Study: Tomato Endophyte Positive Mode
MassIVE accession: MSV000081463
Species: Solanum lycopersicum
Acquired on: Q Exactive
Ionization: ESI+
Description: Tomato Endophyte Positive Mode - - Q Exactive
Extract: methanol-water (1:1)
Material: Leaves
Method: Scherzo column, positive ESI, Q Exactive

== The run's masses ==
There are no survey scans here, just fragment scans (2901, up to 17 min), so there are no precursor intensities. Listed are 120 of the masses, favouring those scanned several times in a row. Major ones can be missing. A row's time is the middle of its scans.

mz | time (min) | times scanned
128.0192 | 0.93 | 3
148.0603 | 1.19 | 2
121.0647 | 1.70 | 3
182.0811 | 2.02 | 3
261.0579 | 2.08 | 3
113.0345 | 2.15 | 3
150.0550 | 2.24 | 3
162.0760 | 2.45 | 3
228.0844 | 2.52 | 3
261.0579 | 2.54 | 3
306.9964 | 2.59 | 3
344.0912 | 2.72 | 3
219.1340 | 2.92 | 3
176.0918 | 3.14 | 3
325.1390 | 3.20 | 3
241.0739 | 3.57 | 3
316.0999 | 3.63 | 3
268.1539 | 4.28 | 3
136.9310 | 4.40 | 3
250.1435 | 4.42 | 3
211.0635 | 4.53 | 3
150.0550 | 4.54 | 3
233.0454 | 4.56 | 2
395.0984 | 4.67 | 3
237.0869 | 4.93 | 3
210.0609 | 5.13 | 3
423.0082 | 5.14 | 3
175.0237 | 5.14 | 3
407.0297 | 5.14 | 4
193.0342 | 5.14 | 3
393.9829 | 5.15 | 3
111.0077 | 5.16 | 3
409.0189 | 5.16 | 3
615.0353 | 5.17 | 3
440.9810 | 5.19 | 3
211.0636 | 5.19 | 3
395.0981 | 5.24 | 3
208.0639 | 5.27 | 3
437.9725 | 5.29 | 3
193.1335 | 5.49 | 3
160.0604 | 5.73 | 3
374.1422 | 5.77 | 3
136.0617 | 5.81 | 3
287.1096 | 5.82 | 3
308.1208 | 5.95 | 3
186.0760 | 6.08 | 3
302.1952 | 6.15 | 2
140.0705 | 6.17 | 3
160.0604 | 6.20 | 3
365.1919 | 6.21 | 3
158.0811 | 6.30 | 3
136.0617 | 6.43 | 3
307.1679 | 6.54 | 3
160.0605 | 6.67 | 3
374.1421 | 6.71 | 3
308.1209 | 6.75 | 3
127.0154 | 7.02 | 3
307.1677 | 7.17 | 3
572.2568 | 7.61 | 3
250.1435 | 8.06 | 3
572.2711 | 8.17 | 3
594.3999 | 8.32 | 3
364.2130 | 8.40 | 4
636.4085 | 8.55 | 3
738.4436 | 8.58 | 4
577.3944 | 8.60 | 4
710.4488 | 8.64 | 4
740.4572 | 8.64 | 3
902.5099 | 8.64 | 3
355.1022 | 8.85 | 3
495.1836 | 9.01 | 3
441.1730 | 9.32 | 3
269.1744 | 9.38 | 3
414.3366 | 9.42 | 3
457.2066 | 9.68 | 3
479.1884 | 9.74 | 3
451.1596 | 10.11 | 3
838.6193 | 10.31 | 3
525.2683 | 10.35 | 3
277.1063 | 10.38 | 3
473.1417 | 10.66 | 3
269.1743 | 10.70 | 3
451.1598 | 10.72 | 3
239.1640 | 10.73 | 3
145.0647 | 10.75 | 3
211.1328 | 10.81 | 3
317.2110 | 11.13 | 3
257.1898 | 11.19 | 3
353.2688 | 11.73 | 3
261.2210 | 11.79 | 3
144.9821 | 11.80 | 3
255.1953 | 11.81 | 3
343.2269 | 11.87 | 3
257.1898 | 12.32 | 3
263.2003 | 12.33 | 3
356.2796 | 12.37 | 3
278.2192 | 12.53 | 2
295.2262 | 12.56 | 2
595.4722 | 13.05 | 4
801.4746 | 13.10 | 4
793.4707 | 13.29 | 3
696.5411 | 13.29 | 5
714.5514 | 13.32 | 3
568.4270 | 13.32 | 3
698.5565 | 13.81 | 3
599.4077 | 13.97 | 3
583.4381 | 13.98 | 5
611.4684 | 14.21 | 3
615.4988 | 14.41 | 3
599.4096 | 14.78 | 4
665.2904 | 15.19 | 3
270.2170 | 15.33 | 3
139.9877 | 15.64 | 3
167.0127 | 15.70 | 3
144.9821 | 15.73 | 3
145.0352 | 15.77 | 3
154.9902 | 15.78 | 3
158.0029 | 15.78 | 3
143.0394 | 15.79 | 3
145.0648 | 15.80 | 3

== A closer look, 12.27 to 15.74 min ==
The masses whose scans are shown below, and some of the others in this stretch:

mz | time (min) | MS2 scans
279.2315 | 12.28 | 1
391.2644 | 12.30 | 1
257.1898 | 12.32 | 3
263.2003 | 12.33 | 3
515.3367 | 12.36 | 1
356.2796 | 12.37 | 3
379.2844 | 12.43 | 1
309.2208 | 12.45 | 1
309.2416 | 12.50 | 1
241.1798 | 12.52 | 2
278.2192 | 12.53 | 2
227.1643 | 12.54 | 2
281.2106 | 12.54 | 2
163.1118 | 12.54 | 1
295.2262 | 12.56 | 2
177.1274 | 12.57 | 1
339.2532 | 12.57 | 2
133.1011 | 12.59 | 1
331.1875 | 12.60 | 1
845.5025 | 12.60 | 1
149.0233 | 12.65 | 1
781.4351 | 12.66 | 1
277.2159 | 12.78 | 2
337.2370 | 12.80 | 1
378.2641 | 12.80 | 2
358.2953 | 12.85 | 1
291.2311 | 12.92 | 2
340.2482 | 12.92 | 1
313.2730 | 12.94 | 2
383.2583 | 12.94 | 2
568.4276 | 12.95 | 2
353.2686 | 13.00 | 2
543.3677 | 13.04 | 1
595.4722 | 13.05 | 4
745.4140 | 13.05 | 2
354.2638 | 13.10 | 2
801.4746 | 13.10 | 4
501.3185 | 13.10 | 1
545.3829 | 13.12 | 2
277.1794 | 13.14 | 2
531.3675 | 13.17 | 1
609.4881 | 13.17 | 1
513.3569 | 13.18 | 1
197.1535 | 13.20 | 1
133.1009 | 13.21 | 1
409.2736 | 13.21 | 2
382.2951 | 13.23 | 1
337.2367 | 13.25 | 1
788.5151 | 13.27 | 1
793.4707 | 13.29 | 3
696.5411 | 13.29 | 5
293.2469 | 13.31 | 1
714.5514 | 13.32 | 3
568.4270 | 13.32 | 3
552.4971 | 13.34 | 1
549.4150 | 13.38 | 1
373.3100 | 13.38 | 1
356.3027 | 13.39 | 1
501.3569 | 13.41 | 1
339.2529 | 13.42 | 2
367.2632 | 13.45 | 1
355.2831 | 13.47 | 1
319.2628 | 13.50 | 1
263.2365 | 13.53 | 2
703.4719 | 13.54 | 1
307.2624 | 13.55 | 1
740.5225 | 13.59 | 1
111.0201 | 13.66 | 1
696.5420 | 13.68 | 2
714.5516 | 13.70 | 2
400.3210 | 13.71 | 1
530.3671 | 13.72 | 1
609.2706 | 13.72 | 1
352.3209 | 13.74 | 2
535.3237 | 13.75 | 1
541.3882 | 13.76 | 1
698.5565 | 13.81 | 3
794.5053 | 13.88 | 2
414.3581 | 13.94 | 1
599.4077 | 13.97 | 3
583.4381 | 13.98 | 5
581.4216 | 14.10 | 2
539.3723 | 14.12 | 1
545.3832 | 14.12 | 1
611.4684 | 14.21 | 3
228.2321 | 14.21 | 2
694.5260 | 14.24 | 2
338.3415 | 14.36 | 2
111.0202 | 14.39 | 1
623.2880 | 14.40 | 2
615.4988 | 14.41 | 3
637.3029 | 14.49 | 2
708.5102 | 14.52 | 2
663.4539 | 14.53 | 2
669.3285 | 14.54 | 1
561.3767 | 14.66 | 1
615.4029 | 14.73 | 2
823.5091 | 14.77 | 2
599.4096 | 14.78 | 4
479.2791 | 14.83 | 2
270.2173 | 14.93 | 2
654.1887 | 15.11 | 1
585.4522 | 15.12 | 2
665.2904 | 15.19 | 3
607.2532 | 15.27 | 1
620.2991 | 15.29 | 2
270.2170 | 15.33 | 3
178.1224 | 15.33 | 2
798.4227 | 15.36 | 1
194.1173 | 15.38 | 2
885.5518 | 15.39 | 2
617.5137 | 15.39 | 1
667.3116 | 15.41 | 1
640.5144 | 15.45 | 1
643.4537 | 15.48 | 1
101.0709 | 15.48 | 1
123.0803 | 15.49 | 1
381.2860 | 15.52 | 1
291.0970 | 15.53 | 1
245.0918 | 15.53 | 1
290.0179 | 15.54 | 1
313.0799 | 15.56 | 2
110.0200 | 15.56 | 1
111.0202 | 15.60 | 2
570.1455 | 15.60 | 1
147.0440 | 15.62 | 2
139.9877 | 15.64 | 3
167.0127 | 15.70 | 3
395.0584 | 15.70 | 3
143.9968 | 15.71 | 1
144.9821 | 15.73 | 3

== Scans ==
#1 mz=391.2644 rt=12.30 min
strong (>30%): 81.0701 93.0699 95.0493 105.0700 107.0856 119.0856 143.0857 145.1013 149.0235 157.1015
Formula only (level 4): C24H35FO3, [M+H]+.
Peaks: 81.0701 C6H9+ | 93.0699 C7H9+ | 105.0700 C8H9+ | 107.0856 C8H11+ | 119.0856 C9H11+ | 145.1013 C11H13+ | 149.0235 C8H5O3+

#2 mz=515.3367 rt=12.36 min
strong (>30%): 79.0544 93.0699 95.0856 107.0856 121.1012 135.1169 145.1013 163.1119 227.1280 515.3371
The ion is C31H47O6+.
Peaks: 79.0544 C6H7+ | 93.0699 C7H9+ | 95.0856 C7H11+ | 107.0856 C8H11+ | 121.1012 C9H13+ | 135.1169 C10H15+ | 145.1013 C11H13+ | 163.1119 C11H15O+ | 227.1280 C12H19O4+ | 515.3371 C31H47O6+ (precursor)

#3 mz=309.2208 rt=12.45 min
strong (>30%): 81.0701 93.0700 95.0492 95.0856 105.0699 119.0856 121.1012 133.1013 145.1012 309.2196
The ion is C22H29O+.
Peaks: 81.0701 C6H9+ | 93.0700 C7H9+ | 95.0492 C6H7O+ | 95.0856 C7H11+ | 105.0699 C8H9+ | 119.0856 C9H11+ | 121.1012 C9H13+ | 133.1013 C10H13+ | 145.1012 C11H13+ | 309.2196 C22H29O+ (precursor)

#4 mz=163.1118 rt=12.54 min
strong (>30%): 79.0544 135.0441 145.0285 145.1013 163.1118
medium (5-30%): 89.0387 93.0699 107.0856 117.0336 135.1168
The ion is C11H15O+.
Peaks: 79.0544 C6H7+ loss of C5H8O | 89.0387 C7H5+ loss of C4H10O | 93.0699 C7H9+ loss of C4H6O | 107.0856 C8H11+ loss of C3H4O | 135.1168 C10H15+ loss of CO | 145.1013 C11H13+ loss of H2O | 163.1118 C11H15O+ (precursor)

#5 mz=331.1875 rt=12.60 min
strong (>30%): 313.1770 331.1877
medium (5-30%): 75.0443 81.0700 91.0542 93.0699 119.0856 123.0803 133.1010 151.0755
Ion formula probably C18H28NaO4+.
Peaks: 75.0443 C3H7O2+ | 81.0700 C6H9+ | 91.0542 C7H7+ | 93.0699 C7H9+ | 119.0856 C9H11+ | 123.0803 C8H11O+ | 133.1010 C10H13+ | 151.0755 C9H11O2+ | 313.1770 C18H26NaO3+ loss of H2O | 331.1877 C18H28NaO4+ (precursor)

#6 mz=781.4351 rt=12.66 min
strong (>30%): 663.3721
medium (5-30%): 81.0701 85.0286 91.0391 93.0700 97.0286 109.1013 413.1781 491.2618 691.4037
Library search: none. No formula scored well. Fragments with one fitting formula: 109.1013 C8H13+, 97.0286 C5H5O2+, 93.0700 C7H9+, 91.0391 C3H7O3+, 85.0286 C4H5O2+, 81.0701 C6H9+.

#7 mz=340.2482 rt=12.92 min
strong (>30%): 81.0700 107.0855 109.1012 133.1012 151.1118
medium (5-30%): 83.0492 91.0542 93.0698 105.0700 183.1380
The ion is C19H34NO4+.
Peaks: 81.0700 C6H9+ | 83.0492 C5H7O+ | 91.0542 C7H7+ | 93.0698 C7H9+ | 105.0700 C8H9+ | 107.0855 C8H11+ | 109.1012 C8H13+ | 133.1012 C10H13+ | 151.1118 C10H15O+ | 183.1380 C11H19O2+

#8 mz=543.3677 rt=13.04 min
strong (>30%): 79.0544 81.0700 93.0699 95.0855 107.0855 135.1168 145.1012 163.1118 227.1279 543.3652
The ion is C33H51O6+.
Peaks: 79.0544 C6H7+ | 81.0700 C6H9+ | 93.0699 C7H9+ | 95.0855 C7H11+ | 107.0855 C8H11+ | 135.1168 C10H15+ | 145.1012 C11H13+ | 163.1118 C11H15O+ | 227.1279 C12H19O4+ | 543.3652 C33H51O6+ (precursor)

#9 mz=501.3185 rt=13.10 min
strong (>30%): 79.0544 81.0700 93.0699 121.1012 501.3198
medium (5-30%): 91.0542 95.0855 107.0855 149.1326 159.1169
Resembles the [M+Na]+ spectrum of [(2E,6Z,10Z)-7,11-bis(acetyloxymethyl)-3,15-dimethylhexadeca-2,6,10,14-tetraenyl] acetate (CC(=O)OCC=C(C)CCC=C(CCC=C(CCC=C(C)C)COC(C)=O)COC(C)=O, m/z 471.2717); the precursor differs by +C2H6. 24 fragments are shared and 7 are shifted. Formula C28H46O6, [M+Na]+. The scaffold is a hypothesis.
Peaks: 79.0544 C6H7+ | 81.0700 C6H9+ | 91.0542 C7H7+ | 93.0699 C7H9+ | 95.0855 C7H11+ | 107.0855 C8H11+ | 121.1012 C9H13+ | 149.1326 C11H17+ | 159.1169 C12H15+ | 501.3198 C28H46NaO6+ (precursor)

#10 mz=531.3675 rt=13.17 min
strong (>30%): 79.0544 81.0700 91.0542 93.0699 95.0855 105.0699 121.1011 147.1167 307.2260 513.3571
The ion is C32H51O6+.
Peaks: 79.0544 C6H7+ | 81.0700 C6H9+ | 91.0542 C7H7+ | 93.0699 C7H9+ | 95.0855 C7H11+ | 105.0699 C8H9+ | 121.1011 C9H13+ | 147.1167 C11H15+ | 307.2260 C19H31O3+ | 513.3571 C32H49O5+ loss of H2O

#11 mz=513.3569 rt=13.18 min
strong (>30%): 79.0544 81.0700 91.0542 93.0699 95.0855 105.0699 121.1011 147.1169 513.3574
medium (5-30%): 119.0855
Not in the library, but it fragments like Enoxolone (CC1(C(=O)O)CCC2(C)CCC3(C)C(=C2C1)CC(=O)C1C2(C)CCC(O)C(C)(C)C2CCC13C) offset by +42.0106 = +C2H2O. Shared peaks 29, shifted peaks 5. So [M+H]+ of C32H48O5. The formula is firmer than the structure.
Peaks: 79.0544 C6H7+ | 81.0700 C6H9+ | 91.0542 C7H7+ | 93.0699 C7H9+ | 95.0855 C7H11+ | 105.0699 C8H9+ | 119.0855 C9H11+ | 121.1011 C9H13+ | 147.1169 C11H15+ | 513.3574 C32H49O5+ (precursor)

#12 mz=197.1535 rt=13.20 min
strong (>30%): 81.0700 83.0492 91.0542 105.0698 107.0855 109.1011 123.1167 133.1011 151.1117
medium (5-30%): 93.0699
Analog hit: 3-hydroxy-4-decenoic acid | CCCCCC=CC(O)CC(=O)O | [M+H-H2O]+ | delta +28.0313 | +C2H4. (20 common, 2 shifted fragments) That gives C12H21O2+. Probably C2H4 more (chain two carbons longer, or two methyls); the site is not known.
Peaks: 81.0700 C6H9+ | 83.0492 C5H7O+ | 91.0542 C7H7+ | 93.0699 C7H9+ | 105.0698 C8H9+ | 107.0855 C8H11+ loss of C4H10O2 | 109.1011 C8H13+ loss of C4H8O2 | 123.1167 C9H15+ loss of C3H6O2 | 133.1011 C10H13+ | 151.1117 C10H15O+ loss of C2H6O

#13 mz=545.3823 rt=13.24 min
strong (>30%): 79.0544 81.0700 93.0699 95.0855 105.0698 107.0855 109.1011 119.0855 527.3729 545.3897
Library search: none. Tentative formulas, best first: C33H53O6+ 0.87. If C33H53O6+: assigned ions: 527.3729 C33H51O5+, 119.0855 C9H11+, 109.1011 C8H13+, 107.0855 C8H11+, 105.0698 C8H9+, 95.0855 C7H11+, 93.0699 C7H9+, 81.0700 C6H9+, 79.0544 C6H7+. Neutral losses: H2O to 527.3729.

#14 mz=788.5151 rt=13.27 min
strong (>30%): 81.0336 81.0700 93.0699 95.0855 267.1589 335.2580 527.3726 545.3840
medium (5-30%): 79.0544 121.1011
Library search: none. No formula scored well. Fragments with one fitting formula: 121.1011 C9H13+, 95.0855 C7H11+, 93.0699 C7H9+, 81.0700 C6H9+, 81.0336 C5H5O+, 79.0544 C6H7+.

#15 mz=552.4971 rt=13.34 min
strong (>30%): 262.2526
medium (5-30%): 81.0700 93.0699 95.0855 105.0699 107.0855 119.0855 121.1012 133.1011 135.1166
Ion formula probably C34H66NO4+.
Peaks: 81.0700 C6H9+ | 93.0699 C7H9+ | 95.0855 C7H11+ | 105.0699 C8H9+ | 107.0855 C8H11+ | 119.0855 C9H11+ | 121.1012 C9H13+ | 133.1011 C10H13+ | 135.1166 C10H15+ | 262.2526 C18H32N+

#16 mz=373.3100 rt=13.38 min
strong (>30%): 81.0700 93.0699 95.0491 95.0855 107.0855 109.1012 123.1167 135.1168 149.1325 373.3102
The ion is C25H41O2+.
Peaks: 81.0700 C6H9+ | 93.0699 C7H9+ | 95.0491 C6H7O+ | 95.0855 C7H11+ | 107.0855 C8H11+ | 109.1012 C8H13+ | 123.1167 C9H15+ | 135.1168 C10H15+ | 149.1325 C11H17+ | 373.3102 C25H41O2+ (precursor)

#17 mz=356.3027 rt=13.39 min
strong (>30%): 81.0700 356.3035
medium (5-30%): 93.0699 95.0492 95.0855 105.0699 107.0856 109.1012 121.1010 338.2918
The ion is C25H39O+. The selected precursor is its M+1 isotope peak.

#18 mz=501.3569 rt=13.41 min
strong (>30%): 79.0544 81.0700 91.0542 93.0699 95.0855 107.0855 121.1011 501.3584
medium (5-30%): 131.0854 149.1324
The ion is C31H49O5+.
Peaks: 79.0544 C6H7+ | 81.0700 C6H9+ | 91.0542 C7H7+ | 93.0699 C7H9+ | 95.0855 C7H11+ | 107.0855 C8H11+ | 121.1011 C9H13+ | 131.0854 C10H11+ | 149.1324 C11H17+ | 501.3584 C31H49O5+ (precursor)

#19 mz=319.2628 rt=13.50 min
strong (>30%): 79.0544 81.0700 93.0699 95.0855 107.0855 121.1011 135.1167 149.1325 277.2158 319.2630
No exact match. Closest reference: FA 18:3;O ([M+H-H2O]+ 277.2162), shifted by +42.0470 (+C3H6). 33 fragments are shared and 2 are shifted. Ion formula C21H35O2+. Likely change: C3H6 more (longer chain). The formula is firmer than the structure.
Peaks: 79.0544 C6H7+ | 81.0700 C6H9+ | 93.0699 C7H9+ | 95.0855 C7H11+ | 107.0855 C8H11+ | 121.1011 C9H13+ | 135.1167 C10H15+ | 149.1325 C11H17+ | 277.2158 C18H29O2+ loss of C3H6 | 319.2630 C21H35O2+ (precursor)

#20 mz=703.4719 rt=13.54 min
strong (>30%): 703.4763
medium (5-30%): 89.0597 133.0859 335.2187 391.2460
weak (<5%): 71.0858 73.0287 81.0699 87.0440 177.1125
Ion formula probably C39H68NaO9+.
Peaks: 71.0858 C5H11+ | 73.0287 C3H5O2+ | 81.0699 C6H9+ | 87.0440 C4H7O2+ | 335.2187 C18H32NaO4+ | 391.2460 C21H36NaO5+ | 703.4763 C39H68NaO9+ (precursor)

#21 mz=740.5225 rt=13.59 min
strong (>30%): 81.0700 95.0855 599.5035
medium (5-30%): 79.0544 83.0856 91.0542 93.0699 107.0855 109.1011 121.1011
Level 3: PE 36:4 | C41H74NO8P | [M+H]+. Only the total of carbons and double bonds is known.
Peaks: 79.0544 C6H7+ | 81.0700 C6H9+ | 83.0856 C6H11+ | 91.0542 C7H7+ | 93.0699 C7H9+ | 95.0855 C7H11+ | 107.0855 C8H11+ | 109.1011 C8H13+ | 121.1011 C9H13+ | 599.5035 C39H67O4+

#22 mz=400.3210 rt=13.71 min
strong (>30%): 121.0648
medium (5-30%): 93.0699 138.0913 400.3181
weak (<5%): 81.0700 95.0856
FA 18:2 amide of tyramine, C26H41NO2, [M+H]+ (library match). Class: N-acyl amide.
Peaks: 81.0700 C6H9+ | 93.0699 C7H9+ | 95.0856 C7H11+ | 121.0648 C8H9O+ | 138.0913 C8H12NO+ | 400.3181 C26H42NO2+ (precursor)

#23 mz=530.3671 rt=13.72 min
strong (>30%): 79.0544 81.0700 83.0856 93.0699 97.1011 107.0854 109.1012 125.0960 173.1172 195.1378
Ion formula probably C28H52NO8+.
Peaks: 79.0544 C6H7+ | 81.0700 C6H9+ | 83.0856 C6H11+ | 93.0699 C7H9+ | 97.1011 C7H13+ | 107.0854 C8H11+ | 109.1012 C8H13+ | 125.0960 C8H13O+ | 173.1172 C9H17O3+ | 195.1378 C12H19O2+

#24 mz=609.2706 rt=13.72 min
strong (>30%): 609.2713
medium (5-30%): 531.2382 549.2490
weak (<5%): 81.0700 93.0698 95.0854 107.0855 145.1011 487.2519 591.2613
Ion formula probably C35H37N4O6+.
Peaks: 81.0700 C6H9+ | 93.0698 C7H9+ | 95.0854 C7H11+ | 107.0855 C8H11+ | 145.1011 C11H13+ | 487.2519 C34H33NO2+• | 531.2382 C33H31N4O3+ loss of C2H6O3 | 549.2490 C33H33N4O4+ loss of C2H4O2 | 591.2613 C35H35N4O5+ loss of H2O | 609.2713 C35H37N4O6+ (precursor)

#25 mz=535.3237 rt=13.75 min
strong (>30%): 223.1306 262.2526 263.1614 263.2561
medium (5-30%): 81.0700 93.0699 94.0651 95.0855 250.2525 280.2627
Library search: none. No formula scored well. Fragments with one fitting formula: 95.0855 C7H11+, 94.0651 C6H8N+, 93.0699 C7H9+, 81.0700 C6H9+.

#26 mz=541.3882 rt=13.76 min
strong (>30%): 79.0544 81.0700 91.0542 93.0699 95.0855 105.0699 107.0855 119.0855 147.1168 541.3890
The ion is C34H53O5+.
Peaks: 79.0544 C6H7+ | 81.0700 C6H9+ | 91.0542 C7H7+ | 93.0699 C7H9+ | 95.0855 C7H11+ | 105.0699 C8H9+ | 107.0855 C8H11+ | 119.0855 C9H11+ | 147.1168 C11H15+ | 541.3890 C34H53O5+ (precursor)

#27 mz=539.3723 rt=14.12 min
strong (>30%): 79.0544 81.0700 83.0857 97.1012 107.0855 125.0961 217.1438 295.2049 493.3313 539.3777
Ion formula probably C34H51O5+.
Peaks: 79.0544 C6H7+ | 81.0700 C6H9+ | 83.0857 C6H11+ | 97.1012 C7H13+ | 107.0855 C8H11+ | 125.0961 C8H13O+ | 217.1438 C11H21O4+ | 295.2049 C21H27O+ | 493.3313 C32H45O4+ loss of C2H6O | 539.3777 C34H51O5+ (precursor)

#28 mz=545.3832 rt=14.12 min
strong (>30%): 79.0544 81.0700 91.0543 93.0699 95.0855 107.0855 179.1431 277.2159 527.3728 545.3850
Ion formula probably C33H53O6+.
Peaks: 79.0544 C6H7+ | 81.0700 C6H9+ | 91.0543 C7H7+ | 93.0699 C7H9+ | 95.0855 C7H11+ | 107.0855 C8H11+ | 179.1431 C12H19O+ | 277.2159 C18H29O2+ | 527.3728 C33H51O5+ loss of H2O | 545.3850 C33H53O6+ (precursor)

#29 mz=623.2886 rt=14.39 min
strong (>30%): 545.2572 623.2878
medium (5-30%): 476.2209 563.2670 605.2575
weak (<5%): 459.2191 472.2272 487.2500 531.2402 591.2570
Ion C36H39N4O6+, likely [M+H]+ of C36H38N4O6; structure open.

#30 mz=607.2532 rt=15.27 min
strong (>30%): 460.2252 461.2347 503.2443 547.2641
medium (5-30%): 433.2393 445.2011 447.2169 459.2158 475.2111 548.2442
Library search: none. No formula scored well. Neutral losses: C5H8O4 to 475.2111, C6H10O5 to 445.2011.

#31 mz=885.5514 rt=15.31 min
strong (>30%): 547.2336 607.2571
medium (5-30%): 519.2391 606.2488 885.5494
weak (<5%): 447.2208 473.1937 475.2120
Tentatively Pheophytin-b, C=Cc1c(C)c2cc3nc(c4c5[nH]c(cc6nc(cc1[nH]2)C(C=O)=C6CC)c(C)c5C(=O)C4C(=O)OC)C(CCC(=O)OCC=C(C)CCCC(C)CCCC(C)CCCC(C)C)C3C or a related isomer (C55H72N4O6, [M+H]+). Class: Tetrapyrroles and derivatives.
Peaks: 519.2391 C32H31N4O3+ | 547.2336 C33H31N4O4+ | 606.2488 C35H34N4O6+• | 607.2571 C35H35N4O6+ | 885.5494 C55H73N4O6+ (precursor)

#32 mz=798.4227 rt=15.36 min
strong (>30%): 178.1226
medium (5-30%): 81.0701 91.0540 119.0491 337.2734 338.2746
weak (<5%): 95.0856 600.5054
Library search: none. No formula scored well. Fragments with one fitting formula: 91.0540 C7H7+, 81.0701 C6H9+.

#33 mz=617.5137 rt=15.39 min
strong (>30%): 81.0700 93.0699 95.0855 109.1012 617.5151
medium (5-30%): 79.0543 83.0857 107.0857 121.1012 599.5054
Ion formula probably C39H69O5+.
Peaks: 79.0543 C6H7+ | 81.0700 C6H9+ | 83.0857 C6H11+ | 93.0699 C7H9+ | 95.0855 C7H11+ | 107.0857 C8H11+ | 109.1012 C8H13+ | 121.1012 C9H13+ | 599.5054 C39H67O4+ loss of H2O | 617.5151 C39H69O5+ (precursor)

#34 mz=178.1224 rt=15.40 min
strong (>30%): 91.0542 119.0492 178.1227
The ion is C11H16NO+.
Possible structures for C11H16NO [M]+ (probability): trimethyl(phenacyl)azanium, C[N+](C)(C)CC(=O)c1ccccc1 (0.28) | (2-formylphenyl)methyl-trimethylazanium, C[N+](C)(C)Cc1ccccc1C=O (0.18) | [(E)-2-(4-hydroxyphenyl)ethenyl]-trimethylazanium, C[N+](C)(C)C=Cc1ccc(O)cc1 (0.13) | trimethyl-(4-methylbenzoyl)azanium, Cc1ccc(C(=O)[N+](C)(C)C)cc1 (0.05) | none of these (0.36)
Peaks: 91.0542 C7H7+ loss of C4H9NO | 119.0492 C8H7O+ loss of C3H9N | 178.1227 C11H16NO+ (precursor)

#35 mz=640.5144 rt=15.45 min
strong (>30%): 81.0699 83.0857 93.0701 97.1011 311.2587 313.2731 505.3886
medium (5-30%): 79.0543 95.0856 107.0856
Ion formula probably C37H70NO7+.
Peaks: 79.0543 C6H7+ | 81.0699 C6H9+ | 83.0857 C6H11+ | 93.0701 C7H9+ | 95.0856 C7H11+ | 97.1011 C7H13+ | 107.0856 C8H11+ | 311.2587 C19H35O3+ | 313.2731 C19H37O3+

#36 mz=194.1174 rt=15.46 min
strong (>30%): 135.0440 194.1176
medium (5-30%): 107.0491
The ion is C11H16NO2+.
Peaks: 107.0491 C7H7O+ loss of C4H9NO | 135.0440 C8H7O2+ loss of C3H9N | 194.1176 C11H16NO2+ (precursor)

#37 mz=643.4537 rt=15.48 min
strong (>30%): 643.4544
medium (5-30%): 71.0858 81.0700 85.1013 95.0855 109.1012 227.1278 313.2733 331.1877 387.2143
Ion formula probably C37H64NaO7+.
Peaks: 71.0858 C5H11+ | 81.0700 C6H9+ | 85.1013 C6H13+ | 95.0855 C7H11+ | 109.1012 C8H13+ | 227.1278 C12H19O4+ | 313.2733 C19H37O3+ | 331.1877 C18H28NaO4+ | 387.2143 C21H32NaO5+ | 643.4544 C37H64NaO7+ (precursor)

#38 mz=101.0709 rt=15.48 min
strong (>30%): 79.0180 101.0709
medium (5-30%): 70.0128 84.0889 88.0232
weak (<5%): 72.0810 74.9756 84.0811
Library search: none. No formula scored well.

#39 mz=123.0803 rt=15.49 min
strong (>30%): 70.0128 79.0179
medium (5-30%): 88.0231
Ion C8H11O+, likely [M+H]+ of C8H10O; structure open.
Possible structures for C8H10O [M+H]+ (probability): 4-Methylbenzyl alcohol, Cc1ccc(CO)cc1 (0.11) | 2-Methylbenzyl alcohol, Cc1ccccc1CO (0.05) | 2-Phenylethanol, OCCc1ccccc1 (0.05) | Benzyl methyl ether, COCc1ccccc1 (0.04) | 1-Phenylethanol, CC(O)c1ccccc1 (0.04) | none of these (0.71)
Peaks: 79.0179 C5H3O+ loss of C3H8

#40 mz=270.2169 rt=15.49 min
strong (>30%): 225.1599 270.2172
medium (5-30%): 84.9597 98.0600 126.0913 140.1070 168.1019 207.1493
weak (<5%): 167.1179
Ion C14H28N3O2+, likely [M+H]+ of C14H27N3O2; structure open.
Peaks: 98.0600 C5H8NO+ | 126.0913 C7H12NO+ | 140.1070 C8H14NO+ | 167.1179 C9H15N2O+ | 168.1019 C9H14NO2+ | 207.1493 C12H19N2O+ | 225.1599 C12H21N2O2+ loss of C2H7N | 270.2172 C14H28N3O2+ (precursor)

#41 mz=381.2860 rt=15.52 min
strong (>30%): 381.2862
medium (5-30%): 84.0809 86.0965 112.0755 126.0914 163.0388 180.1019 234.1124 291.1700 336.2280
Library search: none. Tentative formulas, best first: C20H37N4O3+ 0.15. Neutral losses: C2H7N to 336.2280. Fragments with one fitting formula: 126.0914 C7H12NO+, 112.0755 C6H10NO+, 86.0965 C5H12N+, 84.0809 C5H10N+. Possible markers: 86.0965 (leucine or isoleucine immonium), 84.0809 (lysine or pipecolate immonium).

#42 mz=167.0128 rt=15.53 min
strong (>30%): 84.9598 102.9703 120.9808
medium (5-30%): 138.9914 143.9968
Likely inorganic or metal-containing ion.

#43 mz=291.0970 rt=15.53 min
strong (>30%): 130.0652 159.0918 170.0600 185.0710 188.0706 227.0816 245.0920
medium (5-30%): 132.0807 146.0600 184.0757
Tentatively Malonyltryptophan, O=C(O)CC(=O)NC(Cc1c[nH]c2ccccc12)C(=O)O (C14H14N2O5, [M+H]+). Class: Carboxylic acids and derivatives.
Possible structures for C14H14N2O5 [M+H]+ (probability): Malonyltryptophan, O=C(O)CC(=O)NC(Cc1c[nH]c2ccccc12)C(=O)O (0.52) | none of these (0.48)
Peaks: 130.0652 C9H8N+ | 132.0807 C9H10N+ | 146.0600 C9H8NO+ | 159.0918 C10H11N2+ | 170.0600 C11H8NO+ | 184.0757 C12H10NO+ | 185.0710 C11H9N2O+ | 188.0706 C11H10NO2+ | 227.0816 C13H11N2O2+ loss of CH2O2 + H2O | 245.0920 C13H13N2O3+ loss of CH2O2

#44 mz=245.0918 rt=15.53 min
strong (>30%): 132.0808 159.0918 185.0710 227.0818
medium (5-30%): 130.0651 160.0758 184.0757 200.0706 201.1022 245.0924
The ion is C13H13N2O3+.
Peaks: 130.0651 C9H8N+ | 132.0808 C9H10N+ | 159.0918 C10H11N2+ loss of C3H2O3 | 160.0758 C10H10NO+ loss of C3H3NO2 | 184.0757 C12H10NO+ loss of CH3NO2 | 185.0710 C11H9N2O+ loss of C2H4O2 | 200.0706 C12H10NO2+ loss of CH3NO | 201.1022 C12H13N2O+ loss of CO2 | 227.0818 C13H11N2O2+ loss of H2O | 245.0924 C13H13N2O3+ (precursor)

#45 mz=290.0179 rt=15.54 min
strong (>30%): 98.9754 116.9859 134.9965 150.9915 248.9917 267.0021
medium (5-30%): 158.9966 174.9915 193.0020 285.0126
Likely metal adduct ion.

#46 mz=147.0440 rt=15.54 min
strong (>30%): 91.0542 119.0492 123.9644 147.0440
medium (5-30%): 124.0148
The ion is C9H7O2+.
Peaks: 91.0542 C7H7+ loss of C2O2 | 119.0492 C8H7O+ loss of CO | 147.0440 C9H7O2+ (precursor)

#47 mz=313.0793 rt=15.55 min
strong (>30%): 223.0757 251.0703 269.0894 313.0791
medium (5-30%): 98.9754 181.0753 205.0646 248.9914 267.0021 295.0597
Elutes with scan 43, and together they fit one molecule, C14H14N2O5, as [M+H]+ there and [M+Na]+ here. [M+Na]+ of C14H14N2O5; probably Malonyltryptophan, O=C(O)CC(=O)NC(Cc1c[nH]c2ccccc12)C(=O)O or a near isomer.

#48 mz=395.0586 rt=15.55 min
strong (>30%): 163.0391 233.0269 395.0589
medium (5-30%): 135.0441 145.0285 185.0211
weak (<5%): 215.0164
Tentatively 2-O-caffeoylglucaric acid, O=C(C=Cc1ccc(O)c(O)c1)OC(C(=O)O)C(O)C(O)C(O)C(=O)O (C15H16O11, [M+Na]+). Class: Organooxygen compounds.
Possible structures for C15H16O11 [M+Na]+ (probability): 2-O-caffeoylglucaric acid, O=C(C=Cc1ccc(O)c(O)c1)OC(C(=O)O)C(O)C(O)C(O)C(=O)O (0.60) | O=C(C=Cc1ccc(O)c(O)c1)OC(=O)C(O)C(O)C(O)C(O)C(=O)O (0.04) | none of these (0.36)
Peaks: 135.0441 C8H7O2+ | 145.0285 C9H5O2+ | 163.0391 C9H7O3+ | 185.0211 C9H6NaO3+ | 215.0164 C6H8NaO7+ | 233.0269 C6H10NaO8+ | 395.0589 C15H16NaO11+ (precursor)

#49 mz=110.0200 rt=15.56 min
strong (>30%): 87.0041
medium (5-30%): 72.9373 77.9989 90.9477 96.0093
Likely inorganic or metal-containing ion.

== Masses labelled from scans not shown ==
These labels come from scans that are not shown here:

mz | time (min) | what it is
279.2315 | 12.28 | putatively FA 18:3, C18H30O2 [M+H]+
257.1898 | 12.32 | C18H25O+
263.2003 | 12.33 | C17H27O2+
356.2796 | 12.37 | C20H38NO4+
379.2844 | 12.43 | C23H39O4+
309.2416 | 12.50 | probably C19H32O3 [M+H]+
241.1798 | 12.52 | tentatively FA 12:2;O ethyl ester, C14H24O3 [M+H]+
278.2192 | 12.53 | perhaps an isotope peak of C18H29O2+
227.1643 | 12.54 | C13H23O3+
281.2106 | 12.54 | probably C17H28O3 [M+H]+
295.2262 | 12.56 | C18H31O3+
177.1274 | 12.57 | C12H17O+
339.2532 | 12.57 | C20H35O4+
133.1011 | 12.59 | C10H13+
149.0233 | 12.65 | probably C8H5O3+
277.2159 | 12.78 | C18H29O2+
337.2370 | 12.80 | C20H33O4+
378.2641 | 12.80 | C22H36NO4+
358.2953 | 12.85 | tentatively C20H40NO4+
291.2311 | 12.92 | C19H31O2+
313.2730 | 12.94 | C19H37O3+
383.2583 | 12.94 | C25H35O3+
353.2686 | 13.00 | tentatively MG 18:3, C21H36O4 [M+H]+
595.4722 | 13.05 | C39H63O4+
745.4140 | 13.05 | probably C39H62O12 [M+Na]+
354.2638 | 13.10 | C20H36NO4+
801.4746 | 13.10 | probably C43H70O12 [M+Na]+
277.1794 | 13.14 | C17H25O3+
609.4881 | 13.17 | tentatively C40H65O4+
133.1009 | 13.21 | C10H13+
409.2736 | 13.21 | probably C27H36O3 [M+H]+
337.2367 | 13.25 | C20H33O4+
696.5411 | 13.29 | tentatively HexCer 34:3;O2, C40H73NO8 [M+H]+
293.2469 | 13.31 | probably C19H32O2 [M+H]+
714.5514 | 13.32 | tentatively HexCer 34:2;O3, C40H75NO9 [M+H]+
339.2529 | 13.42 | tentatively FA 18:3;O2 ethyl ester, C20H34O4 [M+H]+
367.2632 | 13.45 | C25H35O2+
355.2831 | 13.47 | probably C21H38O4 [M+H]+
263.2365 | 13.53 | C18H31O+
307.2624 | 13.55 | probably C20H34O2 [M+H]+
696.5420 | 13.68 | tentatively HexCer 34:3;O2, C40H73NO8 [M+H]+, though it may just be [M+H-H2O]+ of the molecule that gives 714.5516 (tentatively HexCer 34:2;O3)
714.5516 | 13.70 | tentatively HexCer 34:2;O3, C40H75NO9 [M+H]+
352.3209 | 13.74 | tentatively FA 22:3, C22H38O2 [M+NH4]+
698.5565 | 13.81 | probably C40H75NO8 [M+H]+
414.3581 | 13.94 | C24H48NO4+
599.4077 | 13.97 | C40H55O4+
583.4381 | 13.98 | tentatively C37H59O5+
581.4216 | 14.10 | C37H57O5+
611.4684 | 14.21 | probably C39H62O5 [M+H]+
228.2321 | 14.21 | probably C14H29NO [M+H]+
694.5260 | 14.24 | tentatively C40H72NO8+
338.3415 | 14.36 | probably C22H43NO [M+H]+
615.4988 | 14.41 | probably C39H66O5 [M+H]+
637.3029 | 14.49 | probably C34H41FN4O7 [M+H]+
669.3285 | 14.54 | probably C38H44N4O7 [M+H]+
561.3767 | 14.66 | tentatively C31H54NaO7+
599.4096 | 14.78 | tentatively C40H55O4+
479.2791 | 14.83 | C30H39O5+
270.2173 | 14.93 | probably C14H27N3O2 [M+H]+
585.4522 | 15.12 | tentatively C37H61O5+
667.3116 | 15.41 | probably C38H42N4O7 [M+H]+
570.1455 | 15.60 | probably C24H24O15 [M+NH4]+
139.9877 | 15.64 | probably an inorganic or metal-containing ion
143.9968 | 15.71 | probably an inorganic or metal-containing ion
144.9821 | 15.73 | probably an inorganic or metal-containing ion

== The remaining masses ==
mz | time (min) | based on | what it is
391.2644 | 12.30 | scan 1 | probably C24H35FO3 [M+H]+
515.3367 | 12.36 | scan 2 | C31H47O6+
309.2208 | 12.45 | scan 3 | C22H29O+
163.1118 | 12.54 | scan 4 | C11H15O+
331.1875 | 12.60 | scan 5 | tentatively C18H28NaO4+
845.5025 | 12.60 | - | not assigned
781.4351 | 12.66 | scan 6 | not assigned
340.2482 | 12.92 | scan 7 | C19H34NO4+
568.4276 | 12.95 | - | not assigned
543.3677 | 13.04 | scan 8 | C33H51O6+
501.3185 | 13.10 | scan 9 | probably C28H46O6 [M+Na]+
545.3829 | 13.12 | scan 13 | not assigned
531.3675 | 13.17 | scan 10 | C32H51O6+
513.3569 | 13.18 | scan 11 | probably C32H48O5 [M+H]+
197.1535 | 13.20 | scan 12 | C12H21O2+
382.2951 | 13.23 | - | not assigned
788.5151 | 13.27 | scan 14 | not assigned
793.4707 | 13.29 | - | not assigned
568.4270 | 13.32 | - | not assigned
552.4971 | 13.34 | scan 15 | tentatively C34H66NO4+
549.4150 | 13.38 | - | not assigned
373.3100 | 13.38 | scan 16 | C25H41O2+
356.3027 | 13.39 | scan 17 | perhaps an isotope peak of C25H39O+
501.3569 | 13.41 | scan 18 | C31H49O5+
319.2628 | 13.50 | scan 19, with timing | probably [M+H-2H2O]+ of the molecule that gives 355.2831 (C21H38O4)
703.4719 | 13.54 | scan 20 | tentatively C39H68NaO9+
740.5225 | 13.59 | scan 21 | PE 36:4, C41H74NO8P [M+H]+
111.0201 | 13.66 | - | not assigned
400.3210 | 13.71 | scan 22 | putatively FA 18:2 amide of tyramine, C26H41NO2 [M+H]+
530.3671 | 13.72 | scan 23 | tentatively C28H52NO8+
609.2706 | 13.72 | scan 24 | tentatively C35H37N4O6+
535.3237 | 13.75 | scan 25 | not assigned
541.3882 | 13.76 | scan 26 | C34H53O5+
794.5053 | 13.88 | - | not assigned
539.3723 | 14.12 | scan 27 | tentatively C34H51O5+
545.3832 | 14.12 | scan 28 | tentatively C33H53O6+
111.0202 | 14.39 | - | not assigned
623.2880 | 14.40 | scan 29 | probably C36H38N4O6 [M+H]+
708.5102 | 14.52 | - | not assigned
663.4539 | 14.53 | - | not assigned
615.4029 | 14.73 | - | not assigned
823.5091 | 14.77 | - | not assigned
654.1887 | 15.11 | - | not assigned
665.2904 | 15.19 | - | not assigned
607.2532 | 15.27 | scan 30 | not assigned
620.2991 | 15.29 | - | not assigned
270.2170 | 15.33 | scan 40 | probably C14H27N3O2 [M+H]+
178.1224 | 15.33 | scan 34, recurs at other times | C11H16NO+ (perhaps background, or a peak's tail)
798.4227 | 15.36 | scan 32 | not assigned
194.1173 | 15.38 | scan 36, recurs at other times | C11H16NO2+ (perhaps background, or a peak's tail)
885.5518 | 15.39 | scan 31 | tentatively Pheophytin-b or an isomer, C55H72N4O6 [M+H]+
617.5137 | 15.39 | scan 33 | tentatively C39H69O5+
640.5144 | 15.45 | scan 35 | tentatively C37H70NO7+
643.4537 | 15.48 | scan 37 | tentatively C37H64NaO7+
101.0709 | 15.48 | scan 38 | not assigned
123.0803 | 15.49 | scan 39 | probably C8H10O [M+H]+
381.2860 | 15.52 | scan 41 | not assigned
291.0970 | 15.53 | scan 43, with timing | probably [M+H]+ of the molecule that gives 313.0799 (likely Malonyltryptophan or an isomer)
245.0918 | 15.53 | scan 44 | C13H13N2O3+
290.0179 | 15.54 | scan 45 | probably a metal adduct ion
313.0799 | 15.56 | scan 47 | likely Malonyltryptophan or an isomer, C14H14N2O5 [M+Na]+
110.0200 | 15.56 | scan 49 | probably an inorganic or metal-containing ion
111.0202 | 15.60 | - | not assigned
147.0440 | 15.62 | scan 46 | C9H7O2+
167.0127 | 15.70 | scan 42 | probably an inorganic or metal-containing ion
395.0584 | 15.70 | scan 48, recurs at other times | tentatively 2-O-caffeoylglucaric acid, C15H16O11 [M+Na]+ (perhaps background, or a peak's tail)

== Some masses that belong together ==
- At 13.47 min, 2 masses probably come from one molecule, C21H38O4: 355.2831 [M+H]+ and 319.2628 [M+H-2H2O]+.
- At 15.56 min, 2 masses probably come from one molecule, likely Malonyltryptophan or an isomer (C14H14N2O5): 313.0799 [M+Na]+ and 291.0970 [M+H]+.